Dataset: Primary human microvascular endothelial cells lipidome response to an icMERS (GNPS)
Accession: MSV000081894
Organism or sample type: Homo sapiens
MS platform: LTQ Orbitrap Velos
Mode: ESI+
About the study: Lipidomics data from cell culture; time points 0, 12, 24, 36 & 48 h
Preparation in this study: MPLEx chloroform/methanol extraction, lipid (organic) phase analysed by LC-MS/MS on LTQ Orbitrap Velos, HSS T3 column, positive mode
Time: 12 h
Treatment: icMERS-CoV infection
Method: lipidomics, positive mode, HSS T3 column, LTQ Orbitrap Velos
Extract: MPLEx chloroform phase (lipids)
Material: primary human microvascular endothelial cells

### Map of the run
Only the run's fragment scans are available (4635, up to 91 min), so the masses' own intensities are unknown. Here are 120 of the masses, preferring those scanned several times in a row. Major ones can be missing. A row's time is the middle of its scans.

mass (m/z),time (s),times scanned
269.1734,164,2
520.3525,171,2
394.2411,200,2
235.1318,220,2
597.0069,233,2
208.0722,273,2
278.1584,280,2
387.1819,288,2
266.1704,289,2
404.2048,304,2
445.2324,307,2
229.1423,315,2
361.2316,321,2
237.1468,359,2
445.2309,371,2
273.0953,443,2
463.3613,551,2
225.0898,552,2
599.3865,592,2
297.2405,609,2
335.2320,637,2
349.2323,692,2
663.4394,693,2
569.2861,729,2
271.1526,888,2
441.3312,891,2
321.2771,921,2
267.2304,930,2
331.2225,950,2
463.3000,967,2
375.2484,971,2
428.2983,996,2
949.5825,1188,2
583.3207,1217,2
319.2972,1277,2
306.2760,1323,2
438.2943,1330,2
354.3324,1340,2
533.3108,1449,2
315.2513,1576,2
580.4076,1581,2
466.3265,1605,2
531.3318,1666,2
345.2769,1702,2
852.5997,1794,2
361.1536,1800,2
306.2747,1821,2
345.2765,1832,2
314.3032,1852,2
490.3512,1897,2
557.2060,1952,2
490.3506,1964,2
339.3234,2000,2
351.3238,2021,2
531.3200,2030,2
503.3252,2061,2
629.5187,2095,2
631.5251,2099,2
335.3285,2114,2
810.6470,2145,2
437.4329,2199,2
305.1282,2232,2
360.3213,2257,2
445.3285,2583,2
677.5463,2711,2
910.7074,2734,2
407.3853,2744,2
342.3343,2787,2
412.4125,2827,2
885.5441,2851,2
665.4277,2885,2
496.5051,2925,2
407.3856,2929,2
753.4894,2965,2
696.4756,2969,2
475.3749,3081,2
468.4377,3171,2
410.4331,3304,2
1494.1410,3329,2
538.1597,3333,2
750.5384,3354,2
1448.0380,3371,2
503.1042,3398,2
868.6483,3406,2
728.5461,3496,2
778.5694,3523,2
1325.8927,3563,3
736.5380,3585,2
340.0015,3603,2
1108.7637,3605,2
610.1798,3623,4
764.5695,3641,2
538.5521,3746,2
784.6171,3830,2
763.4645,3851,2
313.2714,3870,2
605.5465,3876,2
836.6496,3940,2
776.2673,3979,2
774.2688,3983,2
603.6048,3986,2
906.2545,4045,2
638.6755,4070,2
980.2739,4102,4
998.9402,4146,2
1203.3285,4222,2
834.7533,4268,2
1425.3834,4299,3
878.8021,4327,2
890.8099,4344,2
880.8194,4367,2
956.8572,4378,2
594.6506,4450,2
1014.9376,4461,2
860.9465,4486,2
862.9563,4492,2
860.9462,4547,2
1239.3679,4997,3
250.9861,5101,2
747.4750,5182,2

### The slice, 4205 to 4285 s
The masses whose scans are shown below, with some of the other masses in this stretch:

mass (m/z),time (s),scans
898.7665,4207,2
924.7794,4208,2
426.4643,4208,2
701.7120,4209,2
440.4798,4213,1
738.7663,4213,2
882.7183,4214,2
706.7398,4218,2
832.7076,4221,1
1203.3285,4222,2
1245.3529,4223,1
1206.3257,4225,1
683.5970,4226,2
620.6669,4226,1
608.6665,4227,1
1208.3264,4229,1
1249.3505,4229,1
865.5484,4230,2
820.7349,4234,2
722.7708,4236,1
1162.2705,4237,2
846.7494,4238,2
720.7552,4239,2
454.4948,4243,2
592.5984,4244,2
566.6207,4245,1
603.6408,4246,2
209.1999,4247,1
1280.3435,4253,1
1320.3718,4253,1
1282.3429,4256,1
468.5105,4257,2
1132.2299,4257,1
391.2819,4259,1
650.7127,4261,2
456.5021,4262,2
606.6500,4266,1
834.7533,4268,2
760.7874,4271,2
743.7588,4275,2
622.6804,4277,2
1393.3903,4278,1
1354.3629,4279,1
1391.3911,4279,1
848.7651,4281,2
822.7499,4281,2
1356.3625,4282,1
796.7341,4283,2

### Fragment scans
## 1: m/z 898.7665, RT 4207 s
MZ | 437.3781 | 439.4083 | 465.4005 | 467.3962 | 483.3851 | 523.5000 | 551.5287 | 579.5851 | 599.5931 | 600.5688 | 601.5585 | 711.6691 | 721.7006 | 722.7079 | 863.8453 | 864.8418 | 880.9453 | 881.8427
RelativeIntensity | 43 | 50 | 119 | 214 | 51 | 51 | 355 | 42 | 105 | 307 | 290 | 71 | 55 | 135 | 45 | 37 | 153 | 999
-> Best ion formula, uncertain: C57H102NO6+. The selected precursor is its M+2 isotope peak.

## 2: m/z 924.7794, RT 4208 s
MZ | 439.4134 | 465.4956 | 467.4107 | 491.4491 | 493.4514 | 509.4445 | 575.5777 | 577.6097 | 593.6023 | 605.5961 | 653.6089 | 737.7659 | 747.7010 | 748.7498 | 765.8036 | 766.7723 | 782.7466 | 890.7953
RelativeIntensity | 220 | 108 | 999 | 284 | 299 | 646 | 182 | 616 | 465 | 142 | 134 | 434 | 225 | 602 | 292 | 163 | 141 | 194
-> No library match. No formula scored well. Precursor loses H2S to 890.7953, C6H8O6 to 748.7498.

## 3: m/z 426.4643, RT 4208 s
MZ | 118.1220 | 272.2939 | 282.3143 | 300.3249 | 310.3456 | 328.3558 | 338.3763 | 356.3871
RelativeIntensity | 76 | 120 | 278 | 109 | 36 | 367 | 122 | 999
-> Composition C28H60NO+; not identified further. (p = 0.97)

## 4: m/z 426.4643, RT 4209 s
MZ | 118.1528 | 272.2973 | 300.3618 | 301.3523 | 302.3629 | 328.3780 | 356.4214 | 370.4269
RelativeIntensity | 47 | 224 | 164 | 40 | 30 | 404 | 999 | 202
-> Composition C28H60NO+; not identified further. A better scan would help confirm this. Much of the strong signal is not assigned to this ion.

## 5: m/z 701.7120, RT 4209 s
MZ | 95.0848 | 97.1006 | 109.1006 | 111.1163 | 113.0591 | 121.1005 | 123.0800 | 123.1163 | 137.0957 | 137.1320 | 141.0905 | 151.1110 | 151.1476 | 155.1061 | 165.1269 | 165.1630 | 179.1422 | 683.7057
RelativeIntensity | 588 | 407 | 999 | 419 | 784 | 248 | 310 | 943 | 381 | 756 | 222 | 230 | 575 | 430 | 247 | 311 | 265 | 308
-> Best ion formula, uncertain: C48H93O2+. A better scan would help confirm this. (p = 0.81)

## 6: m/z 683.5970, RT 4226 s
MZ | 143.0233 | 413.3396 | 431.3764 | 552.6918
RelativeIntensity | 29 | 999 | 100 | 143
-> Best ion formula, uncertain: C42H83O4S+. A better scan would help confirm this. Much of the strong signal is not assigned to this ion.

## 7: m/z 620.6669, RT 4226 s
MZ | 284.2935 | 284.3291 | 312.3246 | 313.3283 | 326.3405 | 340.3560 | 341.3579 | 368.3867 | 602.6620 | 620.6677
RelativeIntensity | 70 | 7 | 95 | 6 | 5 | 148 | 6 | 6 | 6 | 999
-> Best ion formula, uncertain: C42H86NO+. (p = 0.67)

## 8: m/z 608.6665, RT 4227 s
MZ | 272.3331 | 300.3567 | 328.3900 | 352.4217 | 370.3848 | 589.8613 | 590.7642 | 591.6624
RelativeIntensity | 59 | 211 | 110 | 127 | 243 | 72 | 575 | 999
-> Best ion formula, uncertain: C41H86NO+.

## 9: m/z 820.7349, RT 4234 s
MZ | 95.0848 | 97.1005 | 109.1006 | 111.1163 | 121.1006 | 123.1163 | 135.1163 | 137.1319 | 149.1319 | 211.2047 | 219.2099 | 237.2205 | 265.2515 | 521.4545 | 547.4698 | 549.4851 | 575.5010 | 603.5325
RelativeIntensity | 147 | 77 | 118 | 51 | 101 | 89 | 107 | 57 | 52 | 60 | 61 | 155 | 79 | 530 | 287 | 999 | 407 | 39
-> triacylglycerol; TG 48:2; C51H94O6; [M+NH4]+.

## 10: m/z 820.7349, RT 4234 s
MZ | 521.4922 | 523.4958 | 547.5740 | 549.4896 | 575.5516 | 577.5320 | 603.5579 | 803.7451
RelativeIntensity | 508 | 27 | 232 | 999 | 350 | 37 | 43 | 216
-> Composition C51H98NO6+; not identified further. A better scan would help confirm this.

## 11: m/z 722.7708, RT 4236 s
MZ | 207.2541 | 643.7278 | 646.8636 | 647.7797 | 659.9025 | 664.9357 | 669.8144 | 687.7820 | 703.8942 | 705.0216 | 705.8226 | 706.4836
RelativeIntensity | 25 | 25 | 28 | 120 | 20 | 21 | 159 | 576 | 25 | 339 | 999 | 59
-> Best ion formula, uncertain: C48H100NO2+. A better scan would help confirm this. Much of the strong signal is not assigned to this ion.

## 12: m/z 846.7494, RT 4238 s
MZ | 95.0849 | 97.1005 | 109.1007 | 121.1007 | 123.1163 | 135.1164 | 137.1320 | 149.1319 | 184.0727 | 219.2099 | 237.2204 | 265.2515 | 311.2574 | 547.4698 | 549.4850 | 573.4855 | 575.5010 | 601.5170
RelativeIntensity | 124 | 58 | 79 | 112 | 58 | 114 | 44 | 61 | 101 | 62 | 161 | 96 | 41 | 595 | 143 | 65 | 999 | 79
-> triacylglycerol; TG 50:3; C53H96O6; [M+NH4]+.

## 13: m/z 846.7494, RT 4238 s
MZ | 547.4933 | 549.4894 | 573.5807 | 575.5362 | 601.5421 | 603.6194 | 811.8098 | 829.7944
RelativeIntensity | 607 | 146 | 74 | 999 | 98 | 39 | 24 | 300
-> Best ion formula, uncertain: C53H100NO6+. (p = 0.82) Likely class: Glycerolipids.

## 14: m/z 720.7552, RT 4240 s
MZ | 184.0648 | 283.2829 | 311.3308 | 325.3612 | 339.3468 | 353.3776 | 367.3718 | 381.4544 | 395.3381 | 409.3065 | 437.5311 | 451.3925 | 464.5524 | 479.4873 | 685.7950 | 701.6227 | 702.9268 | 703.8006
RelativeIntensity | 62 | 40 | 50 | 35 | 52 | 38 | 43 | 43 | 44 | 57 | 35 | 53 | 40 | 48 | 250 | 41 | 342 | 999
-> Best ion formula, uncertain: C48H98NO2+. A better scan would help confirm this. Much of the strong signal is not assigned to this ion.

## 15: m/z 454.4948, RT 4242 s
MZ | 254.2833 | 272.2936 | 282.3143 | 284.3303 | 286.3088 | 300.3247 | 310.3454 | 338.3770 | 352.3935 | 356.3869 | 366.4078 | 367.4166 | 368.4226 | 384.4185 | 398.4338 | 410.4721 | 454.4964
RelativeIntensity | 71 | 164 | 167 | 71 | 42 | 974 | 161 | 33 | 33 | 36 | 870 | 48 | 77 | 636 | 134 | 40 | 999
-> Composition C30H64NO+; not identified further. (p = 0.96)

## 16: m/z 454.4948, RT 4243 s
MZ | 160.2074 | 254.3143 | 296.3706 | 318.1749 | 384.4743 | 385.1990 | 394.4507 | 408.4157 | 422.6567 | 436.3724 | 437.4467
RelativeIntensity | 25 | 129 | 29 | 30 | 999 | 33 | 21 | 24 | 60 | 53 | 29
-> Composition C30H64NO+; not identified further. A better scan would help confirm this.

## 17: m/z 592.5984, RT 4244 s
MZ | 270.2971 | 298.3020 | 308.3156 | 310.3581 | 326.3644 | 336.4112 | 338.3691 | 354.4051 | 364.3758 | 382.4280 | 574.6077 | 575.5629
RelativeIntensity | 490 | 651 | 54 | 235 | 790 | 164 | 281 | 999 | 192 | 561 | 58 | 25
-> Best ion formula, uncertain: C39H78NO2+. A better scan would help confirm this. Much of the strong signal is not assigned to this ion.

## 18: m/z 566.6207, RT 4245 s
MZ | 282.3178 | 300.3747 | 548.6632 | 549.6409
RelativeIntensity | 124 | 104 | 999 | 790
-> Reads as inorganic or metal-containing ion. (p = 0.80)

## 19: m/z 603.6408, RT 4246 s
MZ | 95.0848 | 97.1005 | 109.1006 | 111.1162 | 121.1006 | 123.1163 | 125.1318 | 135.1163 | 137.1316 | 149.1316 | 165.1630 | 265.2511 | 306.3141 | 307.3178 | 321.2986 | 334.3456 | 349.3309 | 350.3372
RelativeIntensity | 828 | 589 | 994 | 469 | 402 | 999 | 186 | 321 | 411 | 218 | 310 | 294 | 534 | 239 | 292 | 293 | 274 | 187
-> Best ion formula, uncertain: C42H83O+. A better scan would help confirm this. (p = 0.71)

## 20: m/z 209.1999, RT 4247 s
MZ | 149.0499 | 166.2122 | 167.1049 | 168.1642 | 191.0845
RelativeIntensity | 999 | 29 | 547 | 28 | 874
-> Composition C13H25N2+; not identified further. A better scan would help confirm this. Much of the strong signal is not assigned to this ion.

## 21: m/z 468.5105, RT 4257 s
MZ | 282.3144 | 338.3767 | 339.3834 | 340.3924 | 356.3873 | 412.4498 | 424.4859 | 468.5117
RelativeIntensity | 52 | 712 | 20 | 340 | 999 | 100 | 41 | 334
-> Likely formula C31H66NO ([M]+, ion C31H66NO+). (p = 0.84)

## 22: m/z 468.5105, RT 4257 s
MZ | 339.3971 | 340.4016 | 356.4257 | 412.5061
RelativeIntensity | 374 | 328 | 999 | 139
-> Composition C31H66NO+; not identified further. A better scan would help confirm this.

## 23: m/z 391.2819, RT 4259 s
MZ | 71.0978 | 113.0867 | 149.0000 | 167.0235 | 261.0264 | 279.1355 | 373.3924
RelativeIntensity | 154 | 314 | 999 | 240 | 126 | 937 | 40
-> Best ion formula, uncertain: C24H39O4+. A better scan would help confirm this. Much of the strong signal is not assigned to this ion.

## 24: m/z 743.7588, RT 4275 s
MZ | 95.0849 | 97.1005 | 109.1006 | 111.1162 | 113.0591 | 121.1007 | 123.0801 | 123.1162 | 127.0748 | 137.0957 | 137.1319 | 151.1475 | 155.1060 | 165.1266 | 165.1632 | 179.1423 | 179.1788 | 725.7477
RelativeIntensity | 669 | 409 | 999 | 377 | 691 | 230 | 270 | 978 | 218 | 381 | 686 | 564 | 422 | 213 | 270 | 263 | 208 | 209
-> Formula C51H98O2 ([M+H]+), rings plus double bonds: 3. No structure assigned.

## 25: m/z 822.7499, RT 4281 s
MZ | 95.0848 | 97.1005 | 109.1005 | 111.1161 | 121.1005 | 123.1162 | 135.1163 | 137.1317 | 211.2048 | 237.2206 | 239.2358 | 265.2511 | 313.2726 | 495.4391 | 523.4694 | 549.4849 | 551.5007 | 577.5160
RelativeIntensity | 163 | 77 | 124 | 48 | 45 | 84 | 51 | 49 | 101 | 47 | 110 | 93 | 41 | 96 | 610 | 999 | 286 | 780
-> Lipid: TG 48:1 (C51H96O6, [M+NH4]+).

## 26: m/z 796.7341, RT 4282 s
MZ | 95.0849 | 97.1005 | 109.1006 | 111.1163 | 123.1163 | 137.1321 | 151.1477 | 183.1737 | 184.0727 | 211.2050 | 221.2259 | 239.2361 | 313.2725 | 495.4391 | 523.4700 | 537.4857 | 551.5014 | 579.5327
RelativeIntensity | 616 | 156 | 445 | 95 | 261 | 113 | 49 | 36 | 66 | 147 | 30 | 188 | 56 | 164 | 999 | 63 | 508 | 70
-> Level 3: TG 46:0 | C49H94O6 | [M+NH4]+.

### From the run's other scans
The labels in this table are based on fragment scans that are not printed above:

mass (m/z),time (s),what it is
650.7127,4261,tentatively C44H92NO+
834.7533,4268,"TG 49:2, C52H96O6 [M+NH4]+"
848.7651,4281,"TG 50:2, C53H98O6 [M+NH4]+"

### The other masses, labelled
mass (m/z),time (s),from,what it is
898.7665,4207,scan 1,perhaps an isotope peak of C57H102NO6+
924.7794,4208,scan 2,no label
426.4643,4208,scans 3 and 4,C28H60NO+
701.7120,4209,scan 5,tentatively C48H93O2+
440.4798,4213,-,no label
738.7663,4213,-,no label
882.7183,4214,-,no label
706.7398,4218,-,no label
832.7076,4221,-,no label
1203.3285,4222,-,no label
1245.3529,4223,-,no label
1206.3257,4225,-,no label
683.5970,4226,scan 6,tentatively C42H83O4S+ (the spectrum may be mixed)
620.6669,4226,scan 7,tentatively C42H86NO+
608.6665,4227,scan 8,tentatively C41H86NO+
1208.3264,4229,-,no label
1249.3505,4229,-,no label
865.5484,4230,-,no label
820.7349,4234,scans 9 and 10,"TG 48:2, C51H94O6 [M+NH4]+"
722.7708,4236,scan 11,tentatively C48H100NO2+ (the spectrum may be mixed)
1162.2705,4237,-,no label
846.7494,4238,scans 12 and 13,"TG 50:3, C53H96O6 [M+NH4]+"
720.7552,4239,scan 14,tentatively C48H98NO2+ (the spectrum may be mixed)
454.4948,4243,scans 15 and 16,C30H64NO+
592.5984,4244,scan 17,tentatively C39H78NO2+ (the spectrum may be mixed)
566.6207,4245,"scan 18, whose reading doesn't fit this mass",no label
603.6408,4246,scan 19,tentatively C42H83O+
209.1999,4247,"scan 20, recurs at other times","probably C13H25N2+ (the spectrum may be mixed) (perhaps background, or a peak's tail)"
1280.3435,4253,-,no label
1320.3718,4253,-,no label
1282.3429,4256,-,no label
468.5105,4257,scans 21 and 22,probably C31H66NO [M]+
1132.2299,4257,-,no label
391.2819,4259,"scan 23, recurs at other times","tentatively C24H39O4+ (the spectrum may be mixed) (perhaps background, or a peak's tail)"
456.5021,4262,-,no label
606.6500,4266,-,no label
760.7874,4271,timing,probably [M+NH4]+ of the molecule that gives 743.7588 (C51H98O2)
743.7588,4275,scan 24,probably C51H98O2 [M+H]+
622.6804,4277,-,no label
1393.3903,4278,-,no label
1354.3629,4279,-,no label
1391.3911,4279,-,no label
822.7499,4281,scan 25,"TG 48:1, C51H96O6 [M+NH4]+"
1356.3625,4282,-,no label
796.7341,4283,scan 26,"TG 46:0, C49H94O6 [M+NH4]+"

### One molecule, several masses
- At 4275 s, 2 masses probably come from one molecule, C51H98O2: 743.7588 [M+H]+ and 760.7874 [M+NH4]+.